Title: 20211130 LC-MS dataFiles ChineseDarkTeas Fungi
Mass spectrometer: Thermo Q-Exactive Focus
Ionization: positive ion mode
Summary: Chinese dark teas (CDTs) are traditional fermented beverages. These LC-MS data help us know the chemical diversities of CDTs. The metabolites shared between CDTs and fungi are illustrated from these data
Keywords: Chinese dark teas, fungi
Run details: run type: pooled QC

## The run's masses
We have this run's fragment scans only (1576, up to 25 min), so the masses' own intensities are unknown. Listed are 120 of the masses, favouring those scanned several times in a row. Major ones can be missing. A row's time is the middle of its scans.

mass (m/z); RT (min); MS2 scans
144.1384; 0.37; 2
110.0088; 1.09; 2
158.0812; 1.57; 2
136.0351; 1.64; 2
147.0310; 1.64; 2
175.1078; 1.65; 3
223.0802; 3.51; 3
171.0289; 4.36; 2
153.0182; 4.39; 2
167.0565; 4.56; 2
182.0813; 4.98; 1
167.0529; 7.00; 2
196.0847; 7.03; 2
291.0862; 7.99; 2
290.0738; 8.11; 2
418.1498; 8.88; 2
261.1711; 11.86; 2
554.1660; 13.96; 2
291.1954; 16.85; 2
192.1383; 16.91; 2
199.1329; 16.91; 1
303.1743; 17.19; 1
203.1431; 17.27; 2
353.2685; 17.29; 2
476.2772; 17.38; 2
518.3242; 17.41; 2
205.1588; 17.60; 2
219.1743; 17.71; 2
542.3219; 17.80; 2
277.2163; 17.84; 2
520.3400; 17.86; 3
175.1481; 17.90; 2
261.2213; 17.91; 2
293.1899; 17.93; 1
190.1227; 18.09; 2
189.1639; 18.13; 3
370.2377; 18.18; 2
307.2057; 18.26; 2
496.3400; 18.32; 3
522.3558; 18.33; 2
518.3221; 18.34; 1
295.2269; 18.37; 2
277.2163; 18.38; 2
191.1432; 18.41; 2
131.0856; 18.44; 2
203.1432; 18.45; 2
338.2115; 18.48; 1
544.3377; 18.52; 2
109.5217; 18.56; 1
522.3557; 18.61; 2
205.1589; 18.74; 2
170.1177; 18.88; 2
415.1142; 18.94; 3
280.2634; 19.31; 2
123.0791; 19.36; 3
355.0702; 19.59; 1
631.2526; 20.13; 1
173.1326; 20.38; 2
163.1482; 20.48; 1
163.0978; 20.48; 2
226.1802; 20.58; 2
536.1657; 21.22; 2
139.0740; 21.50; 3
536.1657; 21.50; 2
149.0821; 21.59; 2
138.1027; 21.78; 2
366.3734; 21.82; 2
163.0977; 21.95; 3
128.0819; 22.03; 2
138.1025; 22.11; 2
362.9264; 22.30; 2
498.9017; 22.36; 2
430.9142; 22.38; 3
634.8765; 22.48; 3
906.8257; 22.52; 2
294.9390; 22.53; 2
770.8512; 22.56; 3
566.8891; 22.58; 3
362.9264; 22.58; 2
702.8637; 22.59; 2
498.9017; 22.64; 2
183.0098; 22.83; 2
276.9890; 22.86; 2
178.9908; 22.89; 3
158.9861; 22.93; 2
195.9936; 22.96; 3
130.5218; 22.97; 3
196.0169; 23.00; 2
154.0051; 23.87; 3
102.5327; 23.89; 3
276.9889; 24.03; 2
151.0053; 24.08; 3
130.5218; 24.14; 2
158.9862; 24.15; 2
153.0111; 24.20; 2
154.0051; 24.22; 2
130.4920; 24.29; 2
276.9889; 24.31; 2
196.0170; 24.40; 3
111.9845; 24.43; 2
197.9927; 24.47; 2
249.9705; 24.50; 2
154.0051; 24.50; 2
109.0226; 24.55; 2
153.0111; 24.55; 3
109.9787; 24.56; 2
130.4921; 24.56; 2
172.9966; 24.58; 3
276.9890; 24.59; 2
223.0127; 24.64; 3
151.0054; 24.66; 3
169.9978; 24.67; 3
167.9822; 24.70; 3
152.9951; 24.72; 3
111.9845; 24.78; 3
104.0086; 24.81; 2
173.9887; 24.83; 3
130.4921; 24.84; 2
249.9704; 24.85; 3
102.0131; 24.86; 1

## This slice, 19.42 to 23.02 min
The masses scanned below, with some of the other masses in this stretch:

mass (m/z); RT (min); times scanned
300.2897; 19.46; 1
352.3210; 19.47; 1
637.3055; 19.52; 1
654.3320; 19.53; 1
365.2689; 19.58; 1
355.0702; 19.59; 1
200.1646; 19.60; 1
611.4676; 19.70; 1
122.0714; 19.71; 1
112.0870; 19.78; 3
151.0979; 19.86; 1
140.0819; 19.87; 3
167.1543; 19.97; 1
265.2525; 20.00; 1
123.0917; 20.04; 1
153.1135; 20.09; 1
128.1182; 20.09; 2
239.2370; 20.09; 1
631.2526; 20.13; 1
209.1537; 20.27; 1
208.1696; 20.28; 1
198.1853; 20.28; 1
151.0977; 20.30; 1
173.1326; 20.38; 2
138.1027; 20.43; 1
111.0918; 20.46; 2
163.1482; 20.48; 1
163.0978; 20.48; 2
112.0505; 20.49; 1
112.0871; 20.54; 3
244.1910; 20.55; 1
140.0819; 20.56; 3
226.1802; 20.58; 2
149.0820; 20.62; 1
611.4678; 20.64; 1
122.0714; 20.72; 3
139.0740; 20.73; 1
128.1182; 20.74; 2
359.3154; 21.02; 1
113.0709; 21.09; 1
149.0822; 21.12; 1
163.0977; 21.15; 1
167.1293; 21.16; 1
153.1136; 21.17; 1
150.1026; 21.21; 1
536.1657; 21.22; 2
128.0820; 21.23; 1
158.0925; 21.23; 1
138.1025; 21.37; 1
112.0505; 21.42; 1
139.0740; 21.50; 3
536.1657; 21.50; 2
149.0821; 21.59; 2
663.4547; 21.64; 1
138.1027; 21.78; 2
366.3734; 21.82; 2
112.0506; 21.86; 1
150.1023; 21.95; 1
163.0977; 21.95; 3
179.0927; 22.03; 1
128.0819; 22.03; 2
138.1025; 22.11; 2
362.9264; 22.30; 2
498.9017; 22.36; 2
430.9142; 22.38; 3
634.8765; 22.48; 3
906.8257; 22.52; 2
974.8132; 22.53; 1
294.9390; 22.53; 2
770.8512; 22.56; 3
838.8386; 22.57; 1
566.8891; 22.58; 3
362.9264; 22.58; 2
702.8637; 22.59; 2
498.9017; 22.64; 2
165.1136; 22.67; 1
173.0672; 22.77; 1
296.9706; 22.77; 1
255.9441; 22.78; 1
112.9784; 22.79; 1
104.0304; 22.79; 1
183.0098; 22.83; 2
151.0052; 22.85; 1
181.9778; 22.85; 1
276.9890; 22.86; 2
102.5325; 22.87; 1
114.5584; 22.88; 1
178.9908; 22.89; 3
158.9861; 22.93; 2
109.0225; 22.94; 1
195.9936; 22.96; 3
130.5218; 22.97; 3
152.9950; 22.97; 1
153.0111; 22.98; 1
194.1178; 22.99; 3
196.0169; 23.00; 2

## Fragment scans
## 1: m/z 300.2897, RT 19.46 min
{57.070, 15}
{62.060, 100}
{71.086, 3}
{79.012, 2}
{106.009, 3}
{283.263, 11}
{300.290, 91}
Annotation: Level 3: NAE 16:0 | C18H37NO2 | [M+H]+.
Peaks:
  m/z 300.290 precursor
  m/z 283.263 C18H35O2+ (loss of NH3)
  m/z 62.060 C2H8NO+
  m/z 57.070 C4H9+

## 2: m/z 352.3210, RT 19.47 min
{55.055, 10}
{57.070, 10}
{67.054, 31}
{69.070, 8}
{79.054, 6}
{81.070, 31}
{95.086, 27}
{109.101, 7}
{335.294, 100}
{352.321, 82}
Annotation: The ion is C22H42NO2+. Estimated probability 0.99.
Peaks:
  m/z 352.321 precursor
  m/z 335.294 C22H39O2+ (loss of NH3)
  m/z 109.101 C8H13+
  m/z 95.086 C7H11+
  m/z 81.070 C6H9+
  m/z 79.054 C6H7+
  m/z 69.070 C5H9+
  m/z 67.054 C5H7+
  m/z 57.070 C4H9+
  m/z 55.055 C4H7+

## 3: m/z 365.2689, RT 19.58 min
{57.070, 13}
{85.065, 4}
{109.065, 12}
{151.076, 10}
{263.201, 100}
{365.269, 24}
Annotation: The ion is C22H37O4+. Estimated probability 0.95.
Peaks:
  m/z 365.269 precursor
  m/z 263.201 C17H27O2+ (loss of C5H10O2)
  m/z 151.076 C9H11O2+
  m/z 109.065 C7H9O+
  m/z 57.070 C4H9+

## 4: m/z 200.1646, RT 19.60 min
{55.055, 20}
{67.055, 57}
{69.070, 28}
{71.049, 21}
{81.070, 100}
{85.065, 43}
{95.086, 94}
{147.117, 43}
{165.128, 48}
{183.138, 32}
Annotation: The ion is C11H22NO2+. Estimated probability 0.98.
Peaks:
  m/z 183.138 C11H19O2+ (loss of NH3)
  m/z 165.128 C11H17O+ (loss of H2O + NH3)
  m/z 147.117 C11H15+ (loss of 2 H2O + NH3)
  m/z 95.086 C7H11+ (loss of C4H11NO2)
  m/z 85.065 C5H9O+ (loss of C6H13NO)
  m/z 81.070 C6H9+ (loss of C5H13NO2)
  m/z 71.049 C4H7O+ (loss of C7H15NO)
  m/z 69.070 C5H9+ (loss of C6H13NO2)
  m/z 67.055 C5H7+ (loss of C6H15NO2)
  m/z 55.055 C4H7+ (loss of C7H15NO2)

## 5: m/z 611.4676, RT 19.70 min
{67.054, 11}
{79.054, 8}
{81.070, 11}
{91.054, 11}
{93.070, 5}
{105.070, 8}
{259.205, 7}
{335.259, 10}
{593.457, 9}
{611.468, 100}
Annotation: The ion is C39H63O5+. Estimated probability 0.99.
Peaks:
  m/z 611.468 precursor
  m/z 593.457 C39H61O4+ (loss of H2O)
  m/z 335.259 C21H35O3+
  m/z 259.205 C18H27O+
  m/z 105.070 C8H9+
  m/z 93.070 C7H9+
  m/z 91.054 C7H7+
  m/z 81.070 C6H9+
  m/z 79.054 C6H7+
  m/z 67.054 C5H7+

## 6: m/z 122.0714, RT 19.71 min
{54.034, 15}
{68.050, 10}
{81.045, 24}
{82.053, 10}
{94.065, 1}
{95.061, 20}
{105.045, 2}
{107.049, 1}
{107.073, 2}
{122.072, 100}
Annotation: The ion is C6H8N3+. Estimated probability 1.00.
Peaks:
  m/z 122.072 precursor
  m/z 105.045 C6H5N2+ (loss of NH3)
  m/z 95.061 C5H7N2+ (loss of HCN)
  m/z 81.045 C4H5N2+ (loss of C2H3N)
  m/z 68.050 C4H6N+ (loss of C2H2N2)
  m/z 54.034 C3H4N+ (loss of C3H4N2)

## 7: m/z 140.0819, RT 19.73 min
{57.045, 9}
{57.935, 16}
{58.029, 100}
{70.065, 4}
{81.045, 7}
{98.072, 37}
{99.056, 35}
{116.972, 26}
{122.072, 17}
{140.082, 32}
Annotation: The ion is C6H10N3O+. Estimated probability 1.00.
Peaks:
  m/z 140.082 precursor
  m/z 122.072 C6H8N3+ (loss of H2O)
  m/z 99.056 C4H7N2O+ (loss of C2H3N)
  m/z 98.072 C4H8N3+ (loss of C2H2O)
  m/z 81.045 C4H5N2+ (loss of C2H5NO)
  m/z 58.029 C2H4NO+ (loss of C4H6N2)
  m/z 57.045 C2H5N2+ (loss of C4H5NO)

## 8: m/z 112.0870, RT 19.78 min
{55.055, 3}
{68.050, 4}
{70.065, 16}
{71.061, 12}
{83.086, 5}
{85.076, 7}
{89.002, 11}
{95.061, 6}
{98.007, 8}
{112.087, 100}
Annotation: The ion is C5H10N3+. Estimated probability 1.00.
Peaks:
  m/z 112.087 precursor
  m/z 95.061 C5H7N2+ (loss of NH3)
  m/z 85.076 C4H9N2+ (loss of HCN)
  m/z 71.061 C3H7N2+ (loss of C2H3N)
  m/z 70.065 C4H8N+ (loss of CH2N2)
  m/z 68.050 C4H6N+ (loss of CH4N2)
  m/z 55.055 C4H7+ (loss of CH3N3)

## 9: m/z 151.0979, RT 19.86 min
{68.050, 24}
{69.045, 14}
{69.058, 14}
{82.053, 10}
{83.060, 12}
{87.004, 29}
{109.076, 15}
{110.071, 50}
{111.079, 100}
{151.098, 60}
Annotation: The ion is C7H11N4+. Estimated probability 0.99.
Peaks:
  m/z 151.098 precursor
  m/z 110.071 C5H8N3+ (loss of C2H3N)
  m/z 109.076 C6H9N2+ (loss of CH2N2)
  m/z 83.060 C4H7N2+ (loss of C3H4N2)
  m/z 69.045 C3H5N2+ (loss of C4H6N2)
  m/z 68.050 C4H6N+ (loss of C3H5N3)

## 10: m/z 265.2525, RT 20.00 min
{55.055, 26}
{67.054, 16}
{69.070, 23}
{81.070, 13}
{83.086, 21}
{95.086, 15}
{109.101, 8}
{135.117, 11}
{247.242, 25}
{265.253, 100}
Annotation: Lipid FA 18:1 (C18H34O2, [M+H-H2O]+), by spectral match.
Peaks:
  m/z 265.253 precursor
  m/z 247.242 C18H31+ (loss of H2O)
  m/z 135.117 C10H15+ (loss of C8H18O)
  m/z 109.101 C8H13+ (loss of C10H20O)
  m/z 95.086 C7H11+ (loss of C11H22O)
  m/z 83.086 C6H11+ (loss of C12H22O)
  m/z 81.070 C6H9+ (loss of C12H24O)
  m/z 69.070 C5H9+ (loss of C13H24O)
  m/z 67.054 C5H7+ (loss of C13H26O)
  m/z 55.055 C4H7+

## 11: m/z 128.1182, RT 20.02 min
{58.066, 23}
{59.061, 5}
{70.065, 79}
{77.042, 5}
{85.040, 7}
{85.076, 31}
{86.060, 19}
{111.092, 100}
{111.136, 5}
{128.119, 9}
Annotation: Likely formula C6H13N3 ([M+H]+, ion C6H14N3+). Estimated probability 0.90.
Peaks:
  m/z 128.119 precursor
  m/z 111.092 C6H11N2+ (loss of NH3)
  m/z 85.076 C4H9N2+ (loss of C2H5N)
  m/z 70.065 C4H8N+ (loss of C2H6N2)
  m/z 59.061 C2H7N2+ (loss of C4H7N)
  m/z 58.066 C3H8N+ (loss of C3H6N2)
Ranked candidates for C6H13N3 [M+H]+:
  2-(2-methyl-4,5-dihydroimidazol-1-yl)ethanamine, CC1=NCCN1CCN 0.23
  (2-methyl-1,4,5,6-tetrahydropyrimidin-6-yl)methanamine, CC1=NCCC(CN)N1 0.06
  2,6-dimethyl-1,4,5,6-tetrahydropyrimidin-4-amine, CC1=NC(N)CC(C)N1 0.04
  other 0.67

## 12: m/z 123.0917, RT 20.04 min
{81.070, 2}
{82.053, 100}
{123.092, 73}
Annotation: The ion is C7H11N2+. Estimated probability 1.00.
Ranked candidates for C7H10N2 [M+H]+:
  N-prop-2-enyl-1H-pyrrol-2-amine, C=CCNc1ccc[nH]1 0.07
  5-but-3-enyl-1H-imidazole, C=CCCc1cnc[nH]1 0.06
  other 0.87

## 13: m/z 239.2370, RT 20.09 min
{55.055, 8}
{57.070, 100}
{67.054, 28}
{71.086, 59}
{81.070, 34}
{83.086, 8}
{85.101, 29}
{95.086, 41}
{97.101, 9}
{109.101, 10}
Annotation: The ion is C16H31O+. Estimated probability 1.00.
Peaks:
  m/z 109.101 C8H13+ (loss of C8H18O)
  m/z 97.101 C7H13+ (loss of C9H18O)
  m/z 95.086 C7H11+ (loss of C9H20O)
  m/z 85.101 C6H13+ (loss of C10H18O)
  m/z 83.086 C6H11+ (loss of C10H20O)
  m/z 81.070 C6H9+ (loss of C10H22O)
  m/z 71.086 C5H11+ (loss of C11H20O)
  m/z 67.054 C5H7+ (loss of C11H24O)
  m/z 57.070 C4H9+ (loss of C12H22O)
  m/z 55.055 C4H7+ (loss of C12H24O)

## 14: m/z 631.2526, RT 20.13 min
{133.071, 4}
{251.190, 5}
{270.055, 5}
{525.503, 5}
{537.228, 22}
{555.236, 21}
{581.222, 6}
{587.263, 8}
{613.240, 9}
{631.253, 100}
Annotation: Best formula C30H36F2N6O5S as [M+H]+; not identified further.
Peaks:
  m/z 631.253 precursor
  m/z 613.240 C30H35F2N6O4S+ (loss of H2O)
  m/z 587.263 C29H37F2N6O3S+ (loss of CO2)
  m/z 581.222 C30H34FN4O5S+ (loss of H3FN2)
  m/z 555.236 C28H33F2N6O2S+ (loss of C2H4O3)
  m/z 251.190 C10H27N4OS+

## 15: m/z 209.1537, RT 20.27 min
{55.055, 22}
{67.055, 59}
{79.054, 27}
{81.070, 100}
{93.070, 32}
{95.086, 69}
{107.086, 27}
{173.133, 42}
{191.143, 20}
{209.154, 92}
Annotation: The ion is C13H21O2+. Estimated probability 1.00.
Peaks:
  m/z 209.154 precursor
  m/z 191.143 C13H19O+ (loss of H2O)
  m/z 173.133 C13H17+ (loss of 2 H2O)
  m/z 107.086 C8H11+ (loss of C5H10O2)
  m/z 95.086 C7H11+ (loss of C6H10O2)
  m/z 93.070 C7H9+ (loss of C6H12O2)
  m/z 81.070 C6H9+ (loss of C7H12O2)
  m/z 79.054 C6H7+ (loss of C7H14O2)
  m/z 67.055 C5H7+ (loss of C8H14O2)
  m/z 55.055 C4H7+ (loss of C9H14O2)

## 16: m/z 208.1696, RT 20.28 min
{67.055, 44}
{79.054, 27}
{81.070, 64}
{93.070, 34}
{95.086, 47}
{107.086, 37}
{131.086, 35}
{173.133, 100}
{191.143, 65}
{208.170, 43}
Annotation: The ion is C13H22NO+. Estimated probability 0.99.
Peaks:
  m/z 208.170 precursor
  m/z 191.143 C13H19O+ (loss of NH3)
  m/z 173.133 C13H17+ (loss of H2O + NH3)
  m/z 131.086 C10H11+
  m/z 107.086 C8H11+ (loss of C5H11NO)
  m/z 95.086 C7H11+ (loss of C6H11NO)
  m/z 93.070 C7H9+ (loss of C6H13NO)
  m/z 81.070 C6H9+ (loss of C7H13NO)
  m/z 79.054 C6H7+ (loss of C7H15NO)
  m/z 67.055 C5H7+ (loss of C8H15NO)

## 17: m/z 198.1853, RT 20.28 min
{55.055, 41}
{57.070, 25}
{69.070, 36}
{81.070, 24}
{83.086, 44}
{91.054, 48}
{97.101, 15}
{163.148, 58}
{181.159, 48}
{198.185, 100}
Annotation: The ion is C12H24NO+. Estimated probability 1.00.
Peaks:
  m/z 198.185 precursor
  m/z 181.159 C12H21O+ (loss of NH3)
  m/z 163.148 C12H19+ (loss of H2O + NH3)
  m/z 97.101 C7H13+ (loss of C5H11NO)
  m/z 91.054 C7H7+
  m/z 83.086 C6H11+ (loss of C6H13NO)
  m/z 81.070 C6H9+ (loss of C6H15NO)
  m/z 69.070 C5H9+ (loss of C7H15NO)
  m/z 57.070 C4H9+ (loss of C8H15NO)
  m/z 55.055 C4H7+ (loss of C8H17NO)
Ranked candidates for C12H25NO2 [M+H-H2O]+:
  3-hydroxydodecanamide, CCCCCCCCCC(O)CC(N)=O 0.07
  CCCCCCC(O)CCCCC(N)=O (in silico) 0.03
  other 0.90

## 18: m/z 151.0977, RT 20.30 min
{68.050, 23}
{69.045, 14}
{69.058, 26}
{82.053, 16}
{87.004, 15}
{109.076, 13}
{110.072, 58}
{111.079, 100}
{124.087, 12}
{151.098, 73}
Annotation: The ion is C7H11N4+. Estimated probability 0.99.
Peaks:
  m/z 151.098 precursor
  m/z 124.087 C6H10N3+ (loss of HCN)
  m/z 110.072 C5H8N3+ (loss of C2H3N)
  m/z 109.076 C6H9N2+ (loss of CH2N2)
  m/z 69.045 C3H5N2+ (loss of C4H6N2)
  m/z 68.050 C4H6N+ (loss of C3H5N3)

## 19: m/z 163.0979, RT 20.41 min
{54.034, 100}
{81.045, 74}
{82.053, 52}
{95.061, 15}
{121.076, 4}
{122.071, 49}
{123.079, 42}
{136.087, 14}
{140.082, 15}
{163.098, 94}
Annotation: The ion is C8H11N4+. Estimated probability 1.00.
Peaks:
  m/z 163.098 precursor
  m/z 136.087 C7H10N3+ (loss of HCN)
  m/z 123.079 C6H9N3+•
  m/z 122.071 C6H8N3+ (loss of C2H3N)
  m/z 95.061 C5H7N2+ (loss of C3H4N2)
  m/z 81.045 C4H5N2+ (loss of C4H6N2)
  m/z 54.034 C3H4N+ (loss of C5H7N3)

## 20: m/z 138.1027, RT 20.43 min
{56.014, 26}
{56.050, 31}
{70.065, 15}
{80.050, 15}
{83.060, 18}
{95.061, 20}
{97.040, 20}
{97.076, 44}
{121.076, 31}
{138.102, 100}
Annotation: The ion is C7H12N3+. Estimated probability 1.00.
Peaks:
  m/z 138.102 precursor
  m/z 121.076 C7H9N2+ (loss of NH3)
  m/z 97.076 C5H9N2+ (loss of C2H3N)
  m/z 95.061 C5H7N2+ (loss of C2H5N)
  m/z 83.060 C4H7N2+ (loss of C3H5N)
  m/z 80.050 C5H6N+ (loss of C2H6N2)
  m/z 70.065 C4H8N+ (loss of C3H4N2)
  m/z 56.050 C3H6N+ (loss of C4H6N2)

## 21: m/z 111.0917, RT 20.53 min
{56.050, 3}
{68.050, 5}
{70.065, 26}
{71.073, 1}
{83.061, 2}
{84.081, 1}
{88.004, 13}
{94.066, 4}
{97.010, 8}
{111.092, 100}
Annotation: The ion is C6H11N2+. Estimated probability 1.00.
Peaks:
  m/z 111.092 precursor
  m/z 94.066 C6H8N+ (loss of NH3)
  m/z 84.081 C5H10N+ (loss of HCN)
  m/z 83.061 C4H7N2+ (loss of C2H4)
  m/z 70.065 C4H8N+ (loss of C2H3N)
  m/z 68.050 C4H6N+ (loss of C2H5N)
  m/z 56.050 C3H6N+ (loss of C3H5N)

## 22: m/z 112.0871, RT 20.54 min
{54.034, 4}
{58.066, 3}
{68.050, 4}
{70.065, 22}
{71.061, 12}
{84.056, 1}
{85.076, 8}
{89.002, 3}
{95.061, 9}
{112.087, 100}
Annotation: The ion is C5H10N3+. Estimated probability 1.00.
Peaks:
  m/z 112.087 precursor
  m/z 95.061 C5H7N2+ (loss of NH3)
  m/z 85.076 C4H9N2+ (loss of HCN)
  m/z 84.056 C3H6N3+ (loss of C2H4)
  m/z 71.061 C3H7N2+ (loss of C2H3N)
  m/z 70.065 C4H8N+ (loss of CH2N2)
  m/z 68.050 C4H6N+ (loss of CH4N2)
  m/z 58.066 C3H8N+ (loss of C2H2N2)
  m/z 54.034 C3H4N+ (loss of C2H6N2)

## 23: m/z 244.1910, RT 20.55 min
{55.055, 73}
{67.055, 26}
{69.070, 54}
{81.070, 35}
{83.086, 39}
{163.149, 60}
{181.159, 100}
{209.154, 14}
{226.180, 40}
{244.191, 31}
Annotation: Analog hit: Brassylic acid | O=C(O)CCCCCCCCCCCC(=O)O | [M+H]+ | delta -0.9840 | +HN -O. So [M+H]+ of C13H25NO3. Reads as O replaced by NH (such as acid to amide). The formula is firmer than the structure.
Peaks:
  m/z 244.191 precursor
  m/z 226.180 C13H24NO2+ (loss of H2O)
  m/z 209.154 C13H21O2+ (loss of H2O + NH3)
  m/z 181.159 C12H21O+ (loss of CH5NO2)
  m/z 163.149 C12H19+
  m/z 83.086 C6H11+ (loss of C7H15NO3)
  m/z 81.070 C6H9+ (loss of C7H17NO3)
  m/z 69.070 C5H9+ (loss of C8H17NO3)
  m/z 67.055 C5H7+ (loss of C8H19NO3)
  m/z 55.055 C4H7+ (loss of C9H19NO3)

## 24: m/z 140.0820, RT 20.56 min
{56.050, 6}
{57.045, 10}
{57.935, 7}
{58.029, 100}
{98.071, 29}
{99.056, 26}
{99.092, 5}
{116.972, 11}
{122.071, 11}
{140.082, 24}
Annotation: The ion is C6H10N3O+. Estimated probability 1.00.
Peaks:
  m/z 140.082 precursor
  m/z 122.071 C6H8N3+ (loss of H2O)
  m/z 99.056 C4H7N2O+ (loss of C2H3N)
  m/z 98.071 C4H8N3+ (loss of C2H2O)
  m/z 58.029 C2H4NO+ (loss of C4H6N2)
  m/z 57.045 C2H5N2+ (loss of C4H5NO)
  m/z 56.050 C3H6N+ (loss of C3H4N2O)

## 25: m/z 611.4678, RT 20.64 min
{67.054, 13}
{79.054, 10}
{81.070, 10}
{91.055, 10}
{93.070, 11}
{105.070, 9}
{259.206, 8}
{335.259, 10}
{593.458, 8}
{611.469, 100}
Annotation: The ion is C39H63O5+. Estimated probability 0.99.
Peaks:
  m/z 611.469 precursor
  m/z 593.458 C39H61O4+ (loss of H2O)
  m/z 335.259 C21H35O3+
  m/z 259.206 C18H27O+
  m/z 105.070 C8H9+
  m/z 93.070 C7H9+
  m/z 91.055 C7H7+
  m/z 81.070 C6H9+
  m/z 79.054 C6H7+
  m/z 67.054 C5H7+

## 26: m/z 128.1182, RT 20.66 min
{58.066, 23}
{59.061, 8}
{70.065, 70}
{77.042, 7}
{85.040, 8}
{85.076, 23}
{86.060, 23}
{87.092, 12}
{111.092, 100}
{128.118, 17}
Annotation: Likely formula C6H13N3 ([M+H]+, ion C6H14N3+). Estimated probability 0.89.
Peaks:
  m/z 128.118 precursor
  m/z 111.092 C6H11N2+ (loss of NH3)
  m/z 87.092 C4H11N2+ (loss of C2H3N)
  m/z 85.076 C4H9N2+ (loss of C2H5N)
  m/z 70.065 C4H8N+ (loss of C2H6N2)
  m/z 59.061 C2H7N2+ (loss of C4H7N)
  m/z 58.066 C3H8N+ (loss of C3H6N2)
Ranked candidates for C6H13N3 [M+H]+:
  2-(2-methyl-4,5-dihydroimidazol-1-yl)ethanamine, CC1=NCCN1CCN 0.23
  (2-methyl-1,4,5,6-tetrahydropyrimidin-6-yl)methanamine, CC1=NCCC(CN)N1 0.06
  2,6-dimethyl-1,4,5,6-tetrahydropyrimidin-4-amine, CC1=NC(N)CC(C)N1 0.04
  other 0.67

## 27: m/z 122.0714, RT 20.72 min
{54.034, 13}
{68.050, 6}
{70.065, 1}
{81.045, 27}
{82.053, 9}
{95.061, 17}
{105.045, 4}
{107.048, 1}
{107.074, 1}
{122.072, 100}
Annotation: The ion is C6H8N3+. Estimated probability 1.00.
Peaks:
  m/z 122.072 precursor
  m/z 105.045 C6H5N2+ (loss of NH3)
  m/z 95.061 C5H7N2+ (loss of HCN)
  m/z 81.045 C4H5N2+ (loss of C2H3N)
  m/z 68.050 C4H6N+ (loss of C2H2N2)
  m/z 54.034 C3H4N+ (loss of C3H4N2)

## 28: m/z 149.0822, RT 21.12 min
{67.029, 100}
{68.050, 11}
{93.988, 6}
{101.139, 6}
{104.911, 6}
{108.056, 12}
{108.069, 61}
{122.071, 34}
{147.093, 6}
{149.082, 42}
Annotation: The ion is C7H9N4+. Estimated probability 1.00.
Peaks:
  m/z 149.082 precursor
  m/z 122.071 C6H8N3+ (loss of HCN)
  m/z 108.069 C6H8N2+•
  m/z 108.056 C5H6N3+ (loss of C2H3N)
  m/z 68.050 C4H6N+ (loss of C3H3N3)
  m/z 67.029 C3H3N2+ (loss of C4H6N2)

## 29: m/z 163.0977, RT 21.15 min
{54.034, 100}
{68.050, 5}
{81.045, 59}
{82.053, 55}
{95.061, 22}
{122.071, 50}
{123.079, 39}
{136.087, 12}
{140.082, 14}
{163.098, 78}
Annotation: The ion is C8H11N4+. Estimated probability 1.00.
Peaks:
  m/z 163.098 precursor
  m/z 136.087 C7H10N3+ (loss of HCN)
  m/z 123.079 C6H9N3+•
  m/z 122.071 C6H8N3+ (loss of C2H3N)
  m/z 95.061 C5H7N2+ (loss of C3H4N2)
  m/z 81.045 C4H5N2+ (loss of C4H6N2)
  m/z 68.050 C4H6N+ (loss of C4H5N3)
  m/z 54.034 C3H4N+ (loss of C5H7N3)

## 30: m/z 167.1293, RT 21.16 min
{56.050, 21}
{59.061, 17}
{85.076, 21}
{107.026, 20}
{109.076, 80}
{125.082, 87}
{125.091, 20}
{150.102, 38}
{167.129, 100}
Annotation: The ion is C8H15N4+. Estimated probability 0.99.
Peaks:
  m/z 167.129 precursor
  m/z 150.102 C8H12N3+ (loss of NH3)
  m/z 125.082 C5H9N4+ (loss of C3H6)
  m/z 109.076 C6H9N2+ (loss of C2H6N2)
  m/z 85.076 C4H9N2+ (loss of C4H6N2)
  m/z 59.061 C2H7N2+ (loss of C6H8N2)
  m/z 56.050 C3H6N+ (loss of C5H9N3)

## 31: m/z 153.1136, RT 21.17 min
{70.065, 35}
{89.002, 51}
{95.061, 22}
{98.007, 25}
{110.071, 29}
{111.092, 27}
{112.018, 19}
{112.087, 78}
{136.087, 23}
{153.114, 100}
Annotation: The ion is C7H13N4+. Estimated probability 0.97.
Peaks:
  m/z 153.114 precursor
  m/z 136.087 C7H10N3+ (loss of NH3)
  m/z 112.087 C5H10N3+ (loss of C2H3N)
  m/z 111.092 C6H11N2+ (loss of CH2N2)
  m/z 110.071 C5H8N3+ (loss of C2H5N)
  m/z 95.061 C5H7N2+ (loss of C2H6N2)
  m/z 70.065 C4H8N+ (loss of C3H5N3)

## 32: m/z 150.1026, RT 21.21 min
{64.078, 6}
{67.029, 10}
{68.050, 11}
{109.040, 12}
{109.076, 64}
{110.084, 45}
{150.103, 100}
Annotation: The ion is C8H12N3+. Estimated probability 1.00.
Peaks:
  m/z 150.103 precursor
  m/z 109.076 C6H9N2+ (loss of C2H3N)
  m/z 68.050 C4H6N+ (loss of C4H6N2)
  m/z 67.029 C3H3N2+ (loss of C5H9N)

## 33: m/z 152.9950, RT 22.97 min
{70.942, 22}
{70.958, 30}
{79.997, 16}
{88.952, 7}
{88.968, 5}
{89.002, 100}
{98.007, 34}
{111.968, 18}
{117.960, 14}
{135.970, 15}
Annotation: Reads as inorganic or metal-containing ion. This scan alone may not settle the call. Estimated probability 0.78.

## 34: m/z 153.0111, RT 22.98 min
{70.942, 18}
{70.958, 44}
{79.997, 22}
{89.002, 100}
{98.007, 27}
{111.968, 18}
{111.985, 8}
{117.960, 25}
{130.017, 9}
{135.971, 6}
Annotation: Reads as inorganic or metal-containing ion. Estimated probability 0.80.

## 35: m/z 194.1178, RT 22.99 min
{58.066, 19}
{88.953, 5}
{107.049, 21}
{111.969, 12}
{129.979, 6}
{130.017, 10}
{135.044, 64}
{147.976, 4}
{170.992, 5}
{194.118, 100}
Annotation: Likely formula C11H15NO2 ([M+H]+, ion C11H16NO2+). This scan alone may not settle the call. Estimated probability 0.85.
Peaks:
  m/z 194.118 precursor
  m/z 135.044 C8H7O2+ (loss of C3H9N)
  m/z 107.049 C7H7O+ (loss of C4H9NO)
  m/z 58.066 C3H8N+ (loss of C8H8O2)

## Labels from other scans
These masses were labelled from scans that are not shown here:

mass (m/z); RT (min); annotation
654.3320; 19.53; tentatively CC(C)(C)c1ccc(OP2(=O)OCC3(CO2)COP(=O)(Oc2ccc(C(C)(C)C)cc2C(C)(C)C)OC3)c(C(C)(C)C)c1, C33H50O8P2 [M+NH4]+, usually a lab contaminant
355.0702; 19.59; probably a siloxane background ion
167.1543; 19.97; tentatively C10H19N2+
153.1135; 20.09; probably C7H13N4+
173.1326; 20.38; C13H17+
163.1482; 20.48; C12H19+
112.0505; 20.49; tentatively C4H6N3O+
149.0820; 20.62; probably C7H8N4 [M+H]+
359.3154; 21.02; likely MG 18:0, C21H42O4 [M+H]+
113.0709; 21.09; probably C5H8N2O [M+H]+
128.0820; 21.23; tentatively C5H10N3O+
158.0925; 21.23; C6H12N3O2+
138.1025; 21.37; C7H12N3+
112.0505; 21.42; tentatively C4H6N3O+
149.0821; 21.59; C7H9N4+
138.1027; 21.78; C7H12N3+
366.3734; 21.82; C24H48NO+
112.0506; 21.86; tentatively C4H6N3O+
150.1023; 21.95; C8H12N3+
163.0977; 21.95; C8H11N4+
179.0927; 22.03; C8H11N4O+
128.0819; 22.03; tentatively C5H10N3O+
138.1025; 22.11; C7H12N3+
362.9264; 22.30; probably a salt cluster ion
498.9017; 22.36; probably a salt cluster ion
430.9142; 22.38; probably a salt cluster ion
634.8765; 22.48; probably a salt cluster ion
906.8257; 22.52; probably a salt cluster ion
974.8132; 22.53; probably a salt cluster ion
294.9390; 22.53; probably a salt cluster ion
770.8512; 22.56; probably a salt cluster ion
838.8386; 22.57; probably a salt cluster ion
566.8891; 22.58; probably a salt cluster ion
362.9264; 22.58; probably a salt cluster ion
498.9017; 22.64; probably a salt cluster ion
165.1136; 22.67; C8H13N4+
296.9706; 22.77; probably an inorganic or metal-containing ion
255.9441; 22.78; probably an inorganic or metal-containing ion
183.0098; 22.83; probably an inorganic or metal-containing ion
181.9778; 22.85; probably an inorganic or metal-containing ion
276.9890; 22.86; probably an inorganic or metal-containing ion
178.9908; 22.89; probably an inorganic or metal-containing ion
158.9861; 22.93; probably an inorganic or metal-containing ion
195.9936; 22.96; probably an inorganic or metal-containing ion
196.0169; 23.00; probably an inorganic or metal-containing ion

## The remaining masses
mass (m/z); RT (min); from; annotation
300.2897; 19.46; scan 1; NAE 16:0, C18H37NO2 [M+H]+
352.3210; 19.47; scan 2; C22H42NO2+
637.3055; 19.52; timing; probably [M+H]+ of the molecule that gives 654.3320 (C33H50O8P2), usually a lab contaminant
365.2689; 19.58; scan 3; C22H37O4+
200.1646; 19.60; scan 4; C11H22NO2+
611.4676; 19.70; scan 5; C39H63O5+
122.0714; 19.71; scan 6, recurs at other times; C6H8N3+ (perhaps background, or a peak's tail)
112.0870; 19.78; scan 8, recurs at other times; C5H10N3+ (perhaps background, or a peak's tail)
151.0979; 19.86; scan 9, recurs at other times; C7H11N4+ (perhaps background, or a peak's tail)
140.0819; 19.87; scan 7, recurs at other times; C6H10N3O+ (perhaps background, or a peak's tail)
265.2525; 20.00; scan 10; putatively FA 18:1, C18H34O2 [M+H-H2O]+
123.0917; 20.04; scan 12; C7H11N2+
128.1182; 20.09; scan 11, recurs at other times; probably C6H13N3 [M+H]+ (perhaps background, or a peak's tail)
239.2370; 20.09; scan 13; C16H31O+
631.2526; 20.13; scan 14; probably C30H36F2N6O5S [M+H]+
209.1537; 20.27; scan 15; C13H21O2+
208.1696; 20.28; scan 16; C13H22NO+
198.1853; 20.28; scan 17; C12H24NO+
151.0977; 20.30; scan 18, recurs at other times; C7H11N4+ (perhaps background, or a peak's tail)
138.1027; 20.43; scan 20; C7H12N3+
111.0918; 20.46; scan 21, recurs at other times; C6H11N2+ (perhaps background, or a peak's tail)
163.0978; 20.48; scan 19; C8H11N4+
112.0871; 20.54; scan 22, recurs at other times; C5H10N3+ (perhaps background, or a peak's tail)
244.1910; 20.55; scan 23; probably C13H25NO3 [M+H]+
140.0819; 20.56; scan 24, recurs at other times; C6H10N3O+ (perhaps background, or a peak's tail)
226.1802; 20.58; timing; probably [M+H-H2O]+ of the molecule that gives 244.1910 (C13H25NO3)
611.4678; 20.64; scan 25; C39H63O5+
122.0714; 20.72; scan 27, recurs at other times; C6H8N3+ (perhaps background, or a peak's tail)
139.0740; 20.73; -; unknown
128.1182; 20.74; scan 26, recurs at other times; probably C6H13N3 [M+H]+ (perhaps background, or a peak's tail)
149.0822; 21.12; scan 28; C7H9N4+
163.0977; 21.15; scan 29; C8H11N4+
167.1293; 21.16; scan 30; C8H15N4+
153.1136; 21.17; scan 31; C7H13N4+
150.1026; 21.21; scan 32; C8H12N3+
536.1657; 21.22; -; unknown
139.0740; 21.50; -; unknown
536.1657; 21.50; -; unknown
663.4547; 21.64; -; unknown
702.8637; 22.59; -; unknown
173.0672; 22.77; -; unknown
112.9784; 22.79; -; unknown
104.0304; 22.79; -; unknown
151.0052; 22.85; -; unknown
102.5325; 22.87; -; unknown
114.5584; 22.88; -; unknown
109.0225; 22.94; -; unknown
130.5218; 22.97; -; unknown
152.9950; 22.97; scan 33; probably an inorganic or metal-containing ion
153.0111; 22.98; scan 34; probably an inorganic or metal-containing ion
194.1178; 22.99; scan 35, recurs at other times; probably C11H15NO2 [M+H]+ (perhaps background, or a peak's tail)

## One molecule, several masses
- At 19.53 min, 2 masses probably come from one molecule, tentatively CC(C)(C)c1ccc(OP2(=O)OCC3(CO2)COP(=O)(Oc2ccc(C(C)(C)C)cc2C(C)(C)C)OC3)c(C(C)(C)C)c1 (C33H50O8P2), usually a lab contaminant: 654.3320 [M+NH4]+ and 637.3055 [M+H]+.
- At 20.55 min, 2 masses probably come from one molecule, C13H25NO3: 244.1910 [M+H]+ and 226.1802 [M+H-H2O]+.